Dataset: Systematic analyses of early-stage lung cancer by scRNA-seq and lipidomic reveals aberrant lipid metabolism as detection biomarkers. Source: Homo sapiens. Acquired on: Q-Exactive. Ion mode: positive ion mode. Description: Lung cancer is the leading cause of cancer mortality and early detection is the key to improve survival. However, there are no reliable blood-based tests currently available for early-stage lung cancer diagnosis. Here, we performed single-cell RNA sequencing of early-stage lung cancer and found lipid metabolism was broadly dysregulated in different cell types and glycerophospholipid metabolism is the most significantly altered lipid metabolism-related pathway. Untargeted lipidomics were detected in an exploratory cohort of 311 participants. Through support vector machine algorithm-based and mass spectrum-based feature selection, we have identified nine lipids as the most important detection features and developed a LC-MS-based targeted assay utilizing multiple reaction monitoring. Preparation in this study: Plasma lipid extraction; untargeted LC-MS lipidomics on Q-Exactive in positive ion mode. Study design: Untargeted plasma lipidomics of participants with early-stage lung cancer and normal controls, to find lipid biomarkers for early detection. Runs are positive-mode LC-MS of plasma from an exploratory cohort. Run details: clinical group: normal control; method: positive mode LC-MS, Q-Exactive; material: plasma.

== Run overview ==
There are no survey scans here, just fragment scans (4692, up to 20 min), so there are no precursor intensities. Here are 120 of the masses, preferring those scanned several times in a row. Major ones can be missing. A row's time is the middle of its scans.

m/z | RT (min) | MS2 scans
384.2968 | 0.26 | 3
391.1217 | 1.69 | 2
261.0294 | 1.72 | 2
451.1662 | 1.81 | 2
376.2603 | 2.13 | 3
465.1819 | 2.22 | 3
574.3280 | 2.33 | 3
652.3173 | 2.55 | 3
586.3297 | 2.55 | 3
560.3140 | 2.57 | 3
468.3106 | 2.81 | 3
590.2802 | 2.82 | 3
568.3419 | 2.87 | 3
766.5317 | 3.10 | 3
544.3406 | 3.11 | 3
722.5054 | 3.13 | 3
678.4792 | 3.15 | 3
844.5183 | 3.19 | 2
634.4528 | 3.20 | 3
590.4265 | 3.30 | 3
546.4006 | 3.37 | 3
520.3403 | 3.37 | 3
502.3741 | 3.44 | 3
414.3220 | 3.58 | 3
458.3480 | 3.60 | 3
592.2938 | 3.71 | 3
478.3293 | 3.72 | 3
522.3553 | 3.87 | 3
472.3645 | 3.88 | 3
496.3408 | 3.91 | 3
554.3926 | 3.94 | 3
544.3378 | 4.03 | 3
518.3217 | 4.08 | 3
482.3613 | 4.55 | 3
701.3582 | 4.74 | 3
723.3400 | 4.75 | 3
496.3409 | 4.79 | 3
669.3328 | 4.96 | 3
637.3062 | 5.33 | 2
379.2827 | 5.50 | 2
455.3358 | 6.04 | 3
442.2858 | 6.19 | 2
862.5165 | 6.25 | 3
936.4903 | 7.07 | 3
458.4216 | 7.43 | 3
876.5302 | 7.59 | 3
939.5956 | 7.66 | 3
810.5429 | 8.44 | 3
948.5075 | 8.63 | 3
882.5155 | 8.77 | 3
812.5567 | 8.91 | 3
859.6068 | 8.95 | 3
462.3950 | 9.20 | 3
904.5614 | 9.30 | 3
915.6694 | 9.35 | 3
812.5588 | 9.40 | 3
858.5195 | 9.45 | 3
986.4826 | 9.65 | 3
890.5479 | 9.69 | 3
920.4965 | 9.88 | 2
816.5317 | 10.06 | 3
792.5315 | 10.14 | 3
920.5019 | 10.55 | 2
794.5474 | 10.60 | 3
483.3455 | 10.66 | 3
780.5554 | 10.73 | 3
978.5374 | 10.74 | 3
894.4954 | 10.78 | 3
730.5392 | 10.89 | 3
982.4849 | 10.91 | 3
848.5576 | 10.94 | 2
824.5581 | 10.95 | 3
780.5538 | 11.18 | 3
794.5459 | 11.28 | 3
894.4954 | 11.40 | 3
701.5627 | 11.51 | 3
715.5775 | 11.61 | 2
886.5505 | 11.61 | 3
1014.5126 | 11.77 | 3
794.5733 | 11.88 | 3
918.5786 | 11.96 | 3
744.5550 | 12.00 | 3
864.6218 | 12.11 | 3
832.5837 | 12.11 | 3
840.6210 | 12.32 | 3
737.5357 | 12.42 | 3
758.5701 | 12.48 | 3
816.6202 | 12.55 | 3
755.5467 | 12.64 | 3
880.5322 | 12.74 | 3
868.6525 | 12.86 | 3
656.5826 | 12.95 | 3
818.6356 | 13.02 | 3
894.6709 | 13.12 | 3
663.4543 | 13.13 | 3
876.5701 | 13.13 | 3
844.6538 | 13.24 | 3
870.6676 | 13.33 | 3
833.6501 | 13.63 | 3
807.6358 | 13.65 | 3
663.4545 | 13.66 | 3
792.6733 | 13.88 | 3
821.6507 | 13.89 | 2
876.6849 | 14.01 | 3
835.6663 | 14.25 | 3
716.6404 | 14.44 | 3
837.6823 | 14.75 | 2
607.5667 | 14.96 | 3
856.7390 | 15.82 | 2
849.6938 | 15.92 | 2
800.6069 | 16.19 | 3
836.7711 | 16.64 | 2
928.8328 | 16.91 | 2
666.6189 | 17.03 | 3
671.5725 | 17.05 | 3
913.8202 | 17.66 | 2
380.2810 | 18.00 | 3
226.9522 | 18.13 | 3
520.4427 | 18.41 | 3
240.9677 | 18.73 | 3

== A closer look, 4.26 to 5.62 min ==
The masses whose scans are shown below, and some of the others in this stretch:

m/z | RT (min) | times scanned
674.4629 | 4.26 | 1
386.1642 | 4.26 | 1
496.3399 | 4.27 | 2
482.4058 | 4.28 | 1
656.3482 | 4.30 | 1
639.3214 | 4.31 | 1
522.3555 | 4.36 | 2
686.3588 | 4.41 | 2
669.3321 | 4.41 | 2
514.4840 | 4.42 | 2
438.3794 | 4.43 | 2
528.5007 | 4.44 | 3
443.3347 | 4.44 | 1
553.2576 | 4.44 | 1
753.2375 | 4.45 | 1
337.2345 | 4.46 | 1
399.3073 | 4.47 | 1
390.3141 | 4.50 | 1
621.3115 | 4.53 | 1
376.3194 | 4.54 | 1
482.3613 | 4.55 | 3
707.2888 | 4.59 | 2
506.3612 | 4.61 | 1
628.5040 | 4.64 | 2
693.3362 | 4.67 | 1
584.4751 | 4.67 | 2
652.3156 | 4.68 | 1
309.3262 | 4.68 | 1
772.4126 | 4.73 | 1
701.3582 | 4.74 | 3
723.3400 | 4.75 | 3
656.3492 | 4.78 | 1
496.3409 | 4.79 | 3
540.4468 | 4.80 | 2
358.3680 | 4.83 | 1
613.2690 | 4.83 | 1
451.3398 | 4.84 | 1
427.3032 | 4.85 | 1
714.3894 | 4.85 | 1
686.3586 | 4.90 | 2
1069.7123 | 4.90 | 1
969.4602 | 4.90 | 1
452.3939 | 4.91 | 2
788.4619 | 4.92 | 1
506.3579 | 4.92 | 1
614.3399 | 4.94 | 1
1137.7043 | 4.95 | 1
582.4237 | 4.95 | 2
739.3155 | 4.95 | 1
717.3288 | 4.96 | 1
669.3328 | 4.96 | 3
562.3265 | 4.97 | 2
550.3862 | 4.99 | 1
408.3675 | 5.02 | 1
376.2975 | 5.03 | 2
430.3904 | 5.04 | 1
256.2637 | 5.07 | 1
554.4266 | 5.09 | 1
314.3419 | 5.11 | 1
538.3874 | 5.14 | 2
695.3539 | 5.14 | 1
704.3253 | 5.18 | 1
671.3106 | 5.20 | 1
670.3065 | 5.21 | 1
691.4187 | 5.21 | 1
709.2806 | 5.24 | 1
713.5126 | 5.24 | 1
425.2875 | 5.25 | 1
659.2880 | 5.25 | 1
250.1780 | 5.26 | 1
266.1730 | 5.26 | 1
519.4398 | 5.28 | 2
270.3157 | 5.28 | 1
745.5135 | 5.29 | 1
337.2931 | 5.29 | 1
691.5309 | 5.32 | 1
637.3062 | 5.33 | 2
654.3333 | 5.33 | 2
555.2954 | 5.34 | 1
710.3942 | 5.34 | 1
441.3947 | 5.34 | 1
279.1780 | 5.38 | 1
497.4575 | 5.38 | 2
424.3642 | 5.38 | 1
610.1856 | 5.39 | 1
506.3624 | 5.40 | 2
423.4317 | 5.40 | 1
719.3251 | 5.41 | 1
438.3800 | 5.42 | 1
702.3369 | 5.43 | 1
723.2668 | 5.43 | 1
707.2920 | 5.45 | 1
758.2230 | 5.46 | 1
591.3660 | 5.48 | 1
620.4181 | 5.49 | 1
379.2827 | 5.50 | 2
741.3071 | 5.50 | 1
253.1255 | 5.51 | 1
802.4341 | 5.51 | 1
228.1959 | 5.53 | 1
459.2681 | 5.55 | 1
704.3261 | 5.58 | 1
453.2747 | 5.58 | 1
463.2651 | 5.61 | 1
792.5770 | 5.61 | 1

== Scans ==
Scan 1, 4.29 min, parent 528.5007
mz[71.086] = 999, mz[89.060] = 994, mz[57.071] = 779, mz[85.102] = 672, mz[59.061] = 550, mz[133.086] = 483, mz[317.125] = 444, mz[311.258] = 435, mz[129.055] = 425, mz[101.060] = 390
Ion formula probably C32H66NO4+. Confidence 0.76. Likely class: Fatty Acyls.
Peaks:
57.071 = C4H9+
71.086 = C5H11+
85.102 = C6H13+
101.060 = C5H9O2+
129.055 = C6H9O3+

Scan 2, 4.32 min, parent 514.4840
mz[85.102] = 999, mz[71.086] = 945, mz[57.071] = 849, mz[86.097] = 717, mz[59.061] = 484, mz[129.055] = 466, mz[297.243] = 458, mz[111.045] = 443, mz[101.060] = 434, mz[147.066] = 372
Tentative formulas, best first: C31H64NO4+ 0.89. Under C31H64NO4+: fragment formulas: 147.066 C6H11O4+, 129.055 C6H9O3+, 111.045 C6H7O2+, 101.060 C5H9O2+, 85.102 C6H13+, 71.086 C5H11+, 57.071 C4H9+.

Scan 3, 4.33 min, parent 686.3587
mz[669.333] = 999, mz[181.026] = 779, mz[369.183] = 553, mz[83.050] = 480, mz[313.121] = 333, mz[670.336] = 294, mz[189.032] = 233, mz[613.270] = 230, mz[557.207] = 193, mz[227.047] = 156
C34H58NO9P2+; most likely C34H54O9P2 as [M+NH4]+. No structure assigned. Confidence 0.79.
Peaks:
83.050 = C5H7O+
181.026 = C5H10O5P+
189.032 = C7H10O4P+
227.047 = C10H12O4P+
313.121 = C15H22O5P+
369.183 = C19H30O5P+
557.207 = C26H39O9P2+
613.270 = C30H47O9P2+ loss of C4H11N
669.333 = C34H55O9P2+ loss of NH3

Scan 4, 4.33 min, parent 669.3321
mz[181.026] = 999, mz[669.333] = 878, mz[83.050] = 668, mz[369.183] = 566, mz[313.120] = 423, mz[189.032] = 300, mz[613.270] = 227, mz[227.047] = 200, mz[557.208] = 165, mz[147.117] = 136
Appears at about the same time as scan 3, and together they fit one molecule, C34H54O9P2, as [M+NH4]+ there and [M+H]+ here. That would make the ion C34H55O9P2+.
Peaks:
83.050 = C5H7O+
147.117 = C11H15+
181.026 = C5H10O5P+
189.032 = C7H10O4P+
227.047 = C10H12O4P+
313.120 = C15H22O5P+
369.183 = C19H30O5P+
557.208 = C26H39O9P2+
613.270 = C30H47O9P2+ loss of C4H8
669.333 = C34H55O9P2+ (precursor)
Chance of each structure for C34H54O9P2 [M+H]+:
COP(=O)(OCC1(CO)COP(=O)(Oc2ccc(C(C)(C)C)cc2C(C)(C)C)OC1)Oc1ccc(C(C)(C)C)cc1C(C)(C)C (in silico): 0.19
other: 0.81

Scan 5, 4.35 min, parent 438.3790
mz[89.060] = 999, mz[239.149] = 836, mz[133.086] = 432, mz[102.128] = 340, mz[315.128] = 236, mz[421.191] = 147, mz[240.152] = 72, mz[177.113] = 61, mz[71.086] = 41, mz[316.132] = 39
Ion formula probably C23H52NO6+. Confidence 0.86.
Peaks:
71.086 = C5H11+
239.149 = C10H23O6+

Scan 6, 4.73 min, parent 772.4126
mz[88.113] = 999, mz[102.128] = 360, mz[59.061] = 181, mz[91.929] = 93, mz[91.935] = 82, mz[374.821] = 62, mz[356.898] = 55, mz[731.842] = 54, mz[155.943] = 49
Low-mass fragments fit 102.128 C6H16N+, 88.113 C5H14N+, 59.061 C2H7N2+.

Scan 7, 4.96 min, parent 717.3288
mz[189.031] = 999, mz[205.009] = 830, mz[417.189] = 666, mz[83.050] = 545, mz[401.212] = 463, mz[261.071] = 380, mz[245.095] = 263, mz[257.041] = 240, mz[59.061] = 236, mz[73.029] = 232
Low-mass fragments fit 73.029 C3H5O2+, 59.061 C2H7N2+.

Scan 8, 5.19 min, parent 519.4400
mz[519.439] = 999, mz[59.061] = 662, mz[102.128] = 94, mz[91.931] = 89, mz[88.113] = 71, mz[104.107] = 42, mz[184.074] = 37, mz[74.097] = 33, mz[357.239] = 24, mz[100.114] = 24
The ion is C31H60NaO4+. This ion alone may not settle the call.

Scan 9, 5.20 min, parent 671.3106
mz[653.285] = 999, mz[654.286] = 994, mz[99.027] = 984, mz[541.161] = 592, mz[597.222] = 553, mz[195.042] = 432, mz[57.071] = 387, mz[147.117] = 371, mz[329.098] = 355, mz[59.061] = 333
Losses from the precursor: NH3 to 654.286. Low-mass fragments fit 147.117 C11H15+, 59.061 C2H7N2+, 57.071 C4H9+.

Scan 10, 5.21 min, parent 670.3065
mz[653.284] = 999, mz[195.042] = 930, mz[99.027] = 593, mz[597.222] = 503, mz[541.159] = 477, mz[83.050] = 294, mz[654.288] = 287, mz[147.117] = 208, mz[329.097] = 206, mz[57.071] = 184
Losses from the precursor: NH3 to 653.284. Low-mass fragments fit 147.117 C11H15+, 57.071 C4H9+.

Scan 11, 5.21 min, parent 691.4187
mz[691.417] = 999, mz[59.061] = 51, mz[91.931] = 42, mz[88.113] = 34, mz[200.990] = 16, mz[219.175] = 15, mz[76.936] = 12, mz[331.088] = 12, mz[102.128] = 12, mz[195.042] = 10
Ion formula probably C40H60NaO8+. A better scan would help confirm this.

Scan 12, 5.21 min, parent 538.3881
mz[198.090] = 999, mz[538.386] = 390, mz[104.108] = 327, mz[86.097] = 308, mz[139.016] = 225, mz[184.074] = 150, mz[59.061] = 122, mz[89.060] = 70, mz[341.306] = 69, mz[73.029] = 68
C27H57NO7P+; most likely C27H56NO7P as [M+H]+. No structure assigned. Confidence 0.86. Likely class: Glycerophospholipids.
Peaks:
73.029 = C3H5O2+
86.097 = C5H12N+
104.108 = C5H14NO+
139.016 = C3H8O4P+
184.074 = C5H15NO4P+
198.090 = C6H17NO4P+
341.306 = C21H41O3+
538.386 = C27H57NO7P+ (precursor)
Chance of each structure:
CCCCCCCCCCCCCCCCOCC(COP(=O)(OC)OCC[N+](C)(C)C)OC(C)=O as [M]+: 0.12
CCCCCCCCCCCCCCCCCC(=O)OCC(O)COP(=O)([O-])OCCC[N+](C)(C)C as [M+H]+: 0.05
CCCCCCCCCCCCCCCCCC(=O)OCC(COP(=O)(O)OCC[N+](C)(C)C)OC as [M+H]+: 0.03
other: 0.80

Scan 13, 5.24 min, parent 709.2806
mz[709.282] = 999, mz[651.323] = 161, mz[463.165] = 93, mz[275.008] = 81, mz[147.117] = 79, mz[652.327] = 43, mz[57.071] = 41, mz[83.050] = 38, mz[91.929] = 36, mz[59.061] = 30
Low-mass fragments fit 147.117 C11H15+, 83.050 C5H7O+, 59.061 C2H7N2+, 57.071 C4H9+.

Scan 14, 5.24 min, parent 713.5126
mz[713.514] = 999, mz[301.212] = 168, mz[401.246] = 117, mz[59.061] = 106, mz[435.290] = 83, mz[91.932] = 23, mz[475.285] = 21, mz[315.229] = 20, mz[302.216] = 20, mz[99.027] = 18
Low-mass fragments fit 59.061 C2H7N2+.

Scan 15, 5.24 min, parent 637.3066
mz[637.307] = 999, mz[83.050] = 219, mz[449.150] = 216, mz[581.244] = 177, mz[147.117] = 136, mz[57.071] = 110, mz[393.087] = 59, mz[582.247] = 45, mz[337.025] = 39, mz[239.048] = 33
Ion formula probably C33H51O8P2+. Confidence 0.76.
Peaks:
57.071 = C4H9+
83.050 = C5H7O+
147.117 = C11H15+
239.048 = C11H12O4P+
337.025 = C11H15O8P2+
393.087 = C15H23O8P2+
449.150 = C19H31O8P2+
581.244 = C29H43O8P2+ loss of C4H8
637.307 = C33H51O8P2+ (precursor)

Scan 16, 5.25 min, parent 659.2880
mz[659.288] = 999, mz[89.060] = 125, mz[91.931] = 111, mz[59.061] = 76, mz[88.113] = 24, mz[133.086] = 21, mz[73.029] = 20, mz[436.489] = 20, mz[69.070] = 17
Ion formula probably C33H50NaO8P2+. This ion alone may not settle the call.

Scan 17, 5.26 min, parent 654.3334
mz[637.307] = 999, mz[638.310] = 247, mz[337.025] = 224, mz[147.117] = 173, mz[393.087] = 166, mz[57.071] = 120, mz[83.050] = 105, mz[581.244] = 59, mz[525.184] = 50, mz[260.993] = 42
Tentatively CC(C)(C)c1ccc(OP2(=O)OCC3(CO2)COP(=O)(Oc2ccc(C(C)(C)C)cc2C(C)(C)C)OC3)c(C(C)(C)C)c1 (C33H50O8P2, [M+NH4]+). Confidence 0.62.
Peaks:
57.071 = C4H9+
83.050 = C5H7O+
147.117 = C11H15+
260.993 = C5H11O8P2+
393.087 = C15H23O8P2+
525.184 = C25H35O8P2+
581.244 = C29H43O8P2+ loss of C4H11N
637.307 = C33H51O8P2+ loss of NH3
Chance of each structure for C33H50O8P2 [M+NH4]+:
CC(C)(C)c1ccc(OP2(=O)OCC3(CO2)COP(=O)(Oc2ccc(C(C)(C)C)cc2C(C)(C)C)OC3)c(C(C)(C)C)c1: 0.62
other: 0.38

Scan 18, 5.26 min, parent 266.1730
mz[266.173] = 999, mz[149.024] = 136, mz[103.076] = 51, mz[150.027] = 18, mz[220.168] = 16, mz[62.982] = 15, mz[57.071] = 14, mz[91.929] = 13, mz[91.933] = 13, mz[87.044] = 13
The ion is C13H25NNaO3+. This ion alone may not settle the call.

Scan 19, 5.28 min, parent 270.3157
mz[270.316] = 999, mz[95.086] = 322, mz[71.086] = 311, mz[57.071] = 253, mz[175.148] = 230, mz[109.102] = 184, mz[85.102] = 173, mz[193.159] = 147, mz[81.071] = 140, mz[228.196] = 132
The ion is C18H40N+.

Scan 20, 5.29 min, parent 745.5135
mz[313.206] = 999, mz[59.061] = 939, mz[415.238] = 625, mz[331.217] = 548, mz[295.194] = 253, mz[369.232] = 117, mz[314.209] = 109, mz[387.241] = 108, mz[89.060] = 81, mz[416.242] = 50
Low-mass fragments fit 89.060 C4H9O2+, 59.061 C2H7N2+.

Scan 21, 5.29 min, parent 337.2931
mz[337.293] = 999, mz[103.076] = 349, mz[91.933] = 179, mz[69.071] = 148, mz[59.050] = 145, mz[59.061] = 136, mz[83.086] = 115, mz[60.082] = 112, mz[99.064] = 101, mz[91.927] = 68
Low-mass fragments fit 83.086 C6H11+, 69.071 C5H9+, 60.082 C3H10N+, 59.061 C2H7N2+, 59.050 C3H7O+.

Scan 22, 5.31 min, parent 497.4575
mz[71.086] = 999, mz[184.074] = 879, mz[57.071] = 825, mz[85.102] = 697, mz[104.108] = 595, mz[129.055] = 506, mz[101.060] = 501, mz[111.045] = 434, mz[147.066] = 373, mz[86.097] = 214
Low-mass fragments fit 104.108 C5H14NO+, 86.097 C5H12N+, 85.102 C6H13+, 71.086 C5H11+, 57.071 C4H9+. Often a marker: 104.108 (choline); isomers are possible.

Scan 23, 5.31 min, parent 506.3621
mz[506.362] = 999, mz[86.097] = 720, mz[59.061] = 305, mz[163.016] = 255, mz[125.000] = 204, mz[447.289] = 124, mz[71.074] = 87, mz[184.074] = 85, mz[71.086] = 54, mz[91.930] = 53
Ion formula probably C26H53NO6P+. A better scan would help confirm this. Confidence 0.76.
Peaks:
71.086 = C5H11+
86.097 = C5H12N+
125.000 = C2H6O4P+
163.016 = C5H8O4P+
184.074 = C5H15NO4P+
447.289 = C23H44O6P+ loss of C3H9N
506.362 = C26H53NO6P+ (precursor)

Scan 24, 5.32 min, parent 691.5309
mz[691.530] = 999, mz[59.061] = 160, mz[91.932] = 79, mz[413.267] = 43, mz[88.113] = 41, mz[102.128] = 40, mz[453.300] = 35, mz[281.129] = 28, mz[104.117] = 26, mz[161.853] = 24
Low-mass fragments fit 102.128 C6H16N+, 88.113 C5H14N+, 59.061 C2H7N2+.

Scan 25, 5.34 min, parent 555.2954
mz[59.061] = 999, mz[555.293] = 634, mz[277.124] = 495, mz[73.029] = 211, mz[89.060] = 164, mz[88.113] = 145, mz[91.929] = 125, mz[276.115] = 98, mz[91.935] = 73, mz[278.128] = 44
Low-mass fragments fit 89.060 C4H9O2+, 88.113 C5H14N+, 73.029 C3H5O2+, 59.061 C2H7N2+. Often a marker: 89.060 (polyethylene glycol unit); isomers are possible.

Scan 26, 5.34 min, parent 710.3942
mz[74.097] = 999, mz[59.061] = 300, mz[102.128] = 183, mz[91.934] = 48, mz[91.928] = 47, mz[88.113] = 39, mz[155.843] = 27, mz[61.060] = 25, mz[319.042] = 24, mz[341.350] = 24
Low-mass fragments fit 102.128 C6H16N+, 74.097 C4H12N+, 59.061 C2H7N2+.

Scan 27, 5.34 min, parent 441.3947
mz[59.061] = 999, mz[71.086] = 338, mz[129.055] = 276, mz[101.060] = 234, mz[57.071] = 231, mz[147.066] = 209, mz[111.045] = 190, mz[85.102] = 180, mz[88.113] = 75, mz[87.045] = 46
C27H53O4+; most likely C27H52O4 as [M+H]+. No structure assigned. Confidence 0.90.
Peaks:
57.071 = C4H9+
71.086 = C5H11+
85.102 = C6H13+
87.045 = C4H7O2+
101.060 = C5H9O2+
111.045 = C6H7O2+
129.055 = C6H9O3+
147.066 = C6H11O4+
Chance of each structure for C27H52O4 [M+H]+:
CCCCCCCCCCCCCOC(=O)CCCCC(=O)OCCCCCCCC (in silico): 0.14
other: 0.86

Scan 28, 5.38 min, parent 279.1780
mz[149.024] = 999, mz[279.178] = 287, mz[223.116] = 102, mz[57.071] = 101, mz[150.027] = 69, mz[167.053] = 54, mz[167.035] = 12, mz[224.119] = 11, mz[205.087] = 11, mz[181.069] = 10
Losses from the precursor: C4H8 to 223.116. Low-mass fragments fit 57.071 C4H9+.

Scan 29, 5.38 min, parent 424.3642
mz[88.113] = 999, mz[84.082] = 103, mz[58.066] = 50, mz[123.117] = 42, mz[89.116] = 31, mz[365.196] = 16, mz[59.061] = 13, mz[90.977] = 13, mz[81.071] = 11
Low-mass fragments fit 88.113 C5H14N+, 84.082 C5H10N+, 58.066 C3H8N+.

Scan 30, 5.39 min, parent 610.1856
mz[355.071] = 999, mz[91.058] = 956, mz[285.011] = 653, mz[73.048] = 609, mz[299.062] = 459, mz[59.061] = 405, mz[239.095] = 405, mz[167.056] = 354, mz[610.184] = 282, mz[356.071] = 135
Reads as siloxane background ion. Confidence 0.95.

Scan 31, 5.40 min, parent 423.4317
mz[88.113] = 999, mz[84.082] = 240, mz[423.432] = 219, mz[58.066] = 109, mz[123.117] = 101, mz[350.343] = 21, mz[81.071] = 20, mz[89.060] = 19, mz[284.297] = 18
Likely N-(2,2,6,6-tetramethylpiperidin-4-yl)octadecanamide, CCCCCCCCCCCCCCCCCC(=O)NC1CC(C)(C)NC(C)(C)C1 or a close isomer (C27H54N2O, [M+H]+). Confidence 0.74.
Peaks:
58.066 = C3H8N+
84.082 = C5H10N+
88.113 = C5H14N+
123.117 = C9H15+
423.432 = C27H55N2O+ (precursor)

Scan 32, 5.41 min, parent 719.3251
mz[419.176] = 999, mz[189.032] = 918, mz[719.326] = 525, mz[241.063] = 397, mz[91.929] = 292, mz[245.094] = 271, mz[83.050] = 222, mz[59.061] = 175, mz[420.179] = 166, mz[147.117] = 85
Low-mass fragments fit 147.117 C11H15+, 59.061 C2H7N2+.

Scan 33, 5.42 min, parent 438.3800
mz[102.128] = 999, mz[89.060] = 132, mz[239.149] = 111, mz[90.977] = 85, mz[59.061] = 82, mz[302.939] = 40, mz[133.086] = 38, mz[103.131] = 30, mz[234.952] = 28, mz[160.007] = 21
Ion formula probably C23H52NO6+. Confidence 0.76.
Peaks:
239.149 = C10H23O6+

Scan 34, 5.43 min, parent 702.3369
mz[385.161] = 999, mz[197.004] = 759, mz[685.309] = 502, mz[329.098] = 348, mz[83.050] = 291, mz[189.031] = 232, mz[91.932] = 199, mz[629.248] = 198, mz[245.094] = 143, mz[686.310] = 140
Tentative formulas, best first: C37H49N3NaO9+ 0.11.

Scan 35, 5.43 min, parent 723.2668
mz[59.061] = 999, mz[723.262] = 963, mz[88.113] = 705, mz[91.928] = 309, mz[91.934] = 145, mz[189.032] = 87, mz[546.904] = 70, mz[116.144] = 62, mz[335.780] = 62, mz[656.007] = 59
Low-mass fragments fit 116.144 C7H18N+, 88.113 C5H14N+, 59.061 C2H7N2+.

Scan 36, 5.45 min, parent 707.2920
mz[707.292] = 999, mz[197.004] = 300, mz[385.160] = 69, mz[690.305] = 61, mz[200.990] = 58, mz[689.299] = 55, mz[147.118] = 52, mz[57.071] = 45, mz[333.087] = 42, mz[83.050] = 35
Low-mass fragments fit 147.118 C11H15+, 57.071 C4H9+.

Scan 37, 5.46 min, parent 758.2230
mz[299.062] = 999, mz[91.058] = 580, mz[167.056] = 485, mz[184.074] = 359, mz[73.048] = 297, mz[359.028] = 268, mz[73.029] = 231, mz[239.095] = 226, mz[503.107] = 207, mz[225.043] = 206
Reads as siloxane background ion. Confidence 0.95.

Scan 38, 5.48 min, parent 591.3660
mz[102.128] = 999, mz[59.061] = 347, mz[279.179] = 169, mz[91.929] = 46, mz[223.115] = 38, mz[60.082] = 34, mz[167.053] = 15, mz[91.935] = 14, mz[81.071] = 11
Low-mass fragments fit 102.128 C6H16N+, 59.061 C2H7N2+.

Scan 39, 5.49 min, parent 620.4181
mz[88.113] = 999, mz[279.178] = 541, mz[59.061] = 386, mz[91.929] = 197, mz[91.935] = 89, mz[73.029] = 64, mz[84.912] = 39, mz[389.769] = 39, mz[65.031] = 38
Low-mass fragments fit 88.113 C5H14N+, 73.029 C3H5O2+, 59.061 C2H7N2+.

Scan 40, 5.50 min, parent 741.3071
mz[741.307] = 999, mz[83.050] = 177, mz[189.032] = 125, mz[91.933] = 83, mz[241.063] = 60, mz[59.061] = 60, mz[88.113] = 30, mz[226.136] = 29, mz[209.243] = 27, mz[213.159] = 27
Low-mass fragments fit 88.113 C5H14N+, 59.061 C2H7N2+.

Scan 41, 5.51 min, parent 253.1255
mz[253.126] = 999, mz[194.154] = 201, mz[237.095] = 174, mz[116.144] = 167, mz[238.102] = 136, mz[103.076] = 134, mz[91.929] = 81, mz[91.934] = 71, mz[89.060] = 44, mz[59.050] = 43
Low-mass fragments fit 89.060 C4H9O2+, 59.050 C3H7O+. Often a marker: 89.060 (polyethylene glycol unit); isomers are possible.

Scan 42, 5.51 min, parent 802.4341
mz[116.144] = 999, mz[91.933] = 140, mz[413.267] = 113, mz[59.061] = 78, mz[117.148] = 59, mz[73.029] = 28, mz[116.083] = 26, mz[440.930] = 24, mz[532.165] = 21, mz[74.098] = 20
Low-mass fragments fit 116.144 C7H18N+, 59.061 C2H7N2+.

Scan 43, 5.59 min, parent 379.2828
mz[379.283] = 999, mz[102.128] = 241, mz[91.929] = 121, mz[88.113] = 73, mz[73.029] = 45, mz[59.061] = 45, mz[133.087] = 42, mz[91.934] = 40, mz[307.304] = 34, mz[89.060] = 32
Low-mass fragments fit 102.128 C6H16N+, 89.060 C4H9O2+, 88.113 C5H14N+, 73.029 C3H5O2+, 59.061 C2H7N2+.

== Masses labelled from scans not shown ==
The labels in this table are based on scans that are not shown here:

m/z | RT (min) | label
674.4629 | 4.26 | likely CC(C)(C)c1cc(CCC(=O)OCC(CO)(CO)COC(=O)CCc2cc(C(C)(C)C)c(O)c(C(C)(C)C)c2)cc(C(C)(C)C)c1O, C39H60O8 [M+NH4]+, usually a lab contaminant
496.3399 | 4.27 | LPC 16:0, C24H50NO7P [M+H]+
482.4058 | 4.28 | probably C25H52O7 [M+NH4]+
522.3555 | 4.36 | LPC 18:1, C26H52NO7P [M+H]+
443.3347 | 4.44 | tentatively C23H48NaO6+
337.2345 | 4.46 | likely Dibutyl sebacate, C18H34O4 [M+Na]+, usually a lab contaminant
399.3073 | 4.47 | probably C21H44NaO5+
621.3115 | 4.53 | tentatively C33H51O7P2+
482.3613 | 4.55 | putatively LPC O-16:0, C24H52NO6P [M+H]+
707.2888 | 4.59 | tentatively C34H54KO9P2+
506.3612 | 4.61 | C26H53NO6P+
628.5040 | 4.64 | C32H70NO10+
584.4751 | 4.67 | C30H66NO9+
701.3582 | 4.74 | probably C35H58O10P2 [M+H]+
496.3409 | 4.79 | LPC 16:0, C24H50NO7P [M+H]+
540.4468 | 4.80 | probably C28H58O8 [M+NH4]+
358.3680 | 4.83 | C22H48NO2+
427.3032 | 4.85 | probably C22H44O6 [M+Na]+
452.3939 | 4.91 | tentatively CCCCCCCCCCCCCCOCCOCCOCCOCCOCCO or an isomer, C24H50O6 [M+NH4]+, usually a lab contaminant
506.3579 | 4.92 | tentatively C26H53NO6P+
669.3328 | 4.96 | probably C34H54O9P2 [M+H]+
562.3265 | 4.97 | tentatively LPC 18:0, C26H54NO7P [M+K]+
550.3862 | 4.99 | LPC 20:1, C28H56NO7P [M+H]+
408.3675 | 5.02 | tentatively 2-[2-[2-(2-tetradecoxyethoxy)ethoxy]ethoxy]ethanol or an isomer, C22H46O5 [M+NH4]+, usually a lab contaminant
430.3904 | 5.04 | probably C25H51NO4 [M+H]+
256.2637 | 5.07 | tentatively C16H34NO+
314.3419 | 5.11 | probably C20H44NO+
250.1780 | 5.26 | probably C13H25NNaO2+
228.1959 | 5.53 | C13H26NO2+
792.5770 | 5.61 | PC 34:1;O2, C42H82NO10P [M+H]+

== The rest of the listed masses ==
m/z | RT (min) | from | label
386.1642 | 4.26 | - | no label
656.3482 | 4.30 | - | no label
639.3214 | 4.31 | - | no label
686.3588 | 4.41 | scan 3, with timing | probably [M+NH4]+ of the molecule that gives 669.3321 (C34H54O9P2)
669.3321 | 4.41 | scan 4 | probably C34H54O9P2 [M+H]+
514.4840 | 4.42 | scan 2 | no label
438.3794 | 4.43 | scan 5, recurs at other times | tentatively C23H52NO6+ (perhaps background, or a peak's tail)
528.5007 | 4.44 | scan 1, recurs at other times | tentatively C32H66NO4+ (perhaps background, or a peak's tail)
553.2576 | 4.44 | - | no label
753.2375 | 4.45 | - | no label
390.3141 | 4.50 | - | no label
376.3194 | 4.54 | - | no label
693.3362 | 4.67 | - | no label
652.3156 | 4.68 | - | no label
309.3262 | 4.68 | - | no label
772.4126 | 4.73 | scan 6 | no label
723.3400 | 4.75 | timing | probably [M+Na]+ of the molecule that gives 701.3582 (C35H58O10P2)
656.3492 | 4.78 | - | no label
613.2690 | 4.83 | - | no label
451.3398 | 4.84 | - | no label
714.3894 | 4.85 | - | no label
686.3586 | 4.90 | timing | probably [M+NH4]+ of the molecule that gives 669.3328 (C34H54O9P2)
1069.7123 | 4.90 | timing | probably [2M+Na]+ of the molecule that gives 562.3265 (tentatively LPC 18:0)
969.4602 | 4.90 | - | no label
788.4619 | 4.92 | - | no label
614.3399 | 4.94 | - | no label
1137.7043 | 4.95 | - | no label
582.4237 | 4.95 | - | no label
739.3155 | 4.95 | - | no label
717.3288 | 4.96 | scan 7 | no label
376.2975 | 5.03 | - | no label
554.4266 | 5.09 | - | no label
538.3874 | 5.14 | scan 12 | probably C27H56NO7P [M+H]+
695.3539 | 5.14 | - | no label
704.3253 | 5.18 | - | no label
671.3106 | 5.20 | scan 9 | no label
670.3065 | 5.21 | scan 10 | no label
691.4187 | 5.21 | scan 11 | tentatively C40H60NaO8+
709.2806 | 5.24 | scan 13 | no label
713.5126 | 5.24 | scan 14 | no label
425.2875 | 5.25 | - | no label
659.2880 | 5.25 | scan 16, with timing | probably [M+Na]+ of the molecule that gives 654.3333 (C33H50O8P2), usually a lab contaminant
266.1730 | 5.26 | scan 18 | probably C13H25NNaO3+
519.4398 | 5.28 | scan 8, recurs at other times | probably C31H60NaO4+ (perhaps background, or a peak's tail)
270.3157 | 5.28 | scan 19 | probably C18H40N+
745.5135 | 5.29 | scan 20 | no label
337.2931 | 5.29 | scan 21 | no label
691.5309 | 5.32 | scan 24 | no label
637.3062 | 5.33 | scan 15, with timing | probably [M+H]+ of the molecule that gives 654.3333 (C33H50O8P2), usually a lab contaminant
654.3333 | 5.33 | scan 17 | tentatively CC(C)(C)c1ccc(OP2(=O)OCC3(CO2)COP(=O)(Oc2ccc(C(C)(C)C)cc2C(C)(C)C)OC3)c(C(C)(C)C)c1, C33H50O8P2 [M+NH4]+, usually a lab contaminant
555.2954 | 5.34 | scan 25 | no label
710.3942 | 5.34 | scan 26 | no label
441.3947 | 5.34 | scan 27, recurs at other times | probably C27H52O4 [M+H]+ (perhaps background, or a peak's tail)
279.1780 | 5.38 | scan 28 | no label
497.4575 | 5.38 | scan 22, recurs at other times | no label (perhaps background, or a peak's tail)
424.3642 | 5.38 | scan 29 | no label
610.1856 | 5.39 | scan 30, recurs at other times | probably a siloxane background ion (perhaps background, or a peak's tail)
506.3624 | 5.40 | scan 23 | tentatively C26H53NO6P+
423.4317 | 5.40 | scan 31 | likely N-(2,2,6,6-tetramethylpiperidin-4-yl)octadecanamide or an isomer, C27H54N2O [M+H]+, usually a lab contaminant
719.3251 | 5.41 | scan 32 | no label
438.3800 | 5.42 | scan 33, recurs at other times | tentatively C23H52NO6+ (perhaps background, or a peak's tail)
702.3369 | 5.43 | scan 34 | no label
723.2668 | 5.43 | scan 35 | no label
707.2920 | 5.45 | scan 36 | no label
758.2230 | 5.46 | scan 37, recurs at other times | probably a siloxane background ion (perhaps background, or a peak's tail)
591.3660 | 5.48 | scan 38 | no label
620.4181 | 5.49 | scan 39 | no label
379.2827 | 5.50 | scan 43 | no label
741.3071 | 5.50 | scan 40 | no label
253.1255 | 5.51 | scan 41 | no label
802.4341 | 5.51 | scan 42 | no label
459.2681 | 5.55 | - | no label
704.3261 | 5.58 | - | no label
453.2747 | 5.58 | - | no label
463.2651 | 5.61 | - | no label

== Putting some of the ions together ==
- At 4.41 min, 2 masses probably come from one molecule, C34H54O9P2: 669.3321 [M+H]+ and 686.3588 [M+NH4]+.
- At 4.74 min, 2 masses probably come from one molecule, C35H58O10P2: 701.3582 [M+H]+ and 723.3400 [M+Na]+.
- At 4.96 min, 2 masses probably come from one molecule, C34H54O9P2: 669.3328 [M+H]+ and 686.3586 [M+NH4]+.
- At 4.97 min, 2 masses probably come from one molecule, tentatively LPC 18:0 (C26H54NO7P): 562.3265 [M+K]+ and 1069.7123 [2M+Na]+.
- At 5.33 min, 3 masses probably come from one molecule, tentatively CC(C)(C)c1ccc(OP2(=O)OCC3(CO2)COP(=O)(Oc2ccc(C(C)(C)C)cc2C(C)(C)C)OC3)c(C(C)(C)C)c1 (C33H50O8P2), usually a lab contaminant: 654.3333 [M+NH4]+, 637.3062 [M+H]+ and 659.2880 [M+Na]+.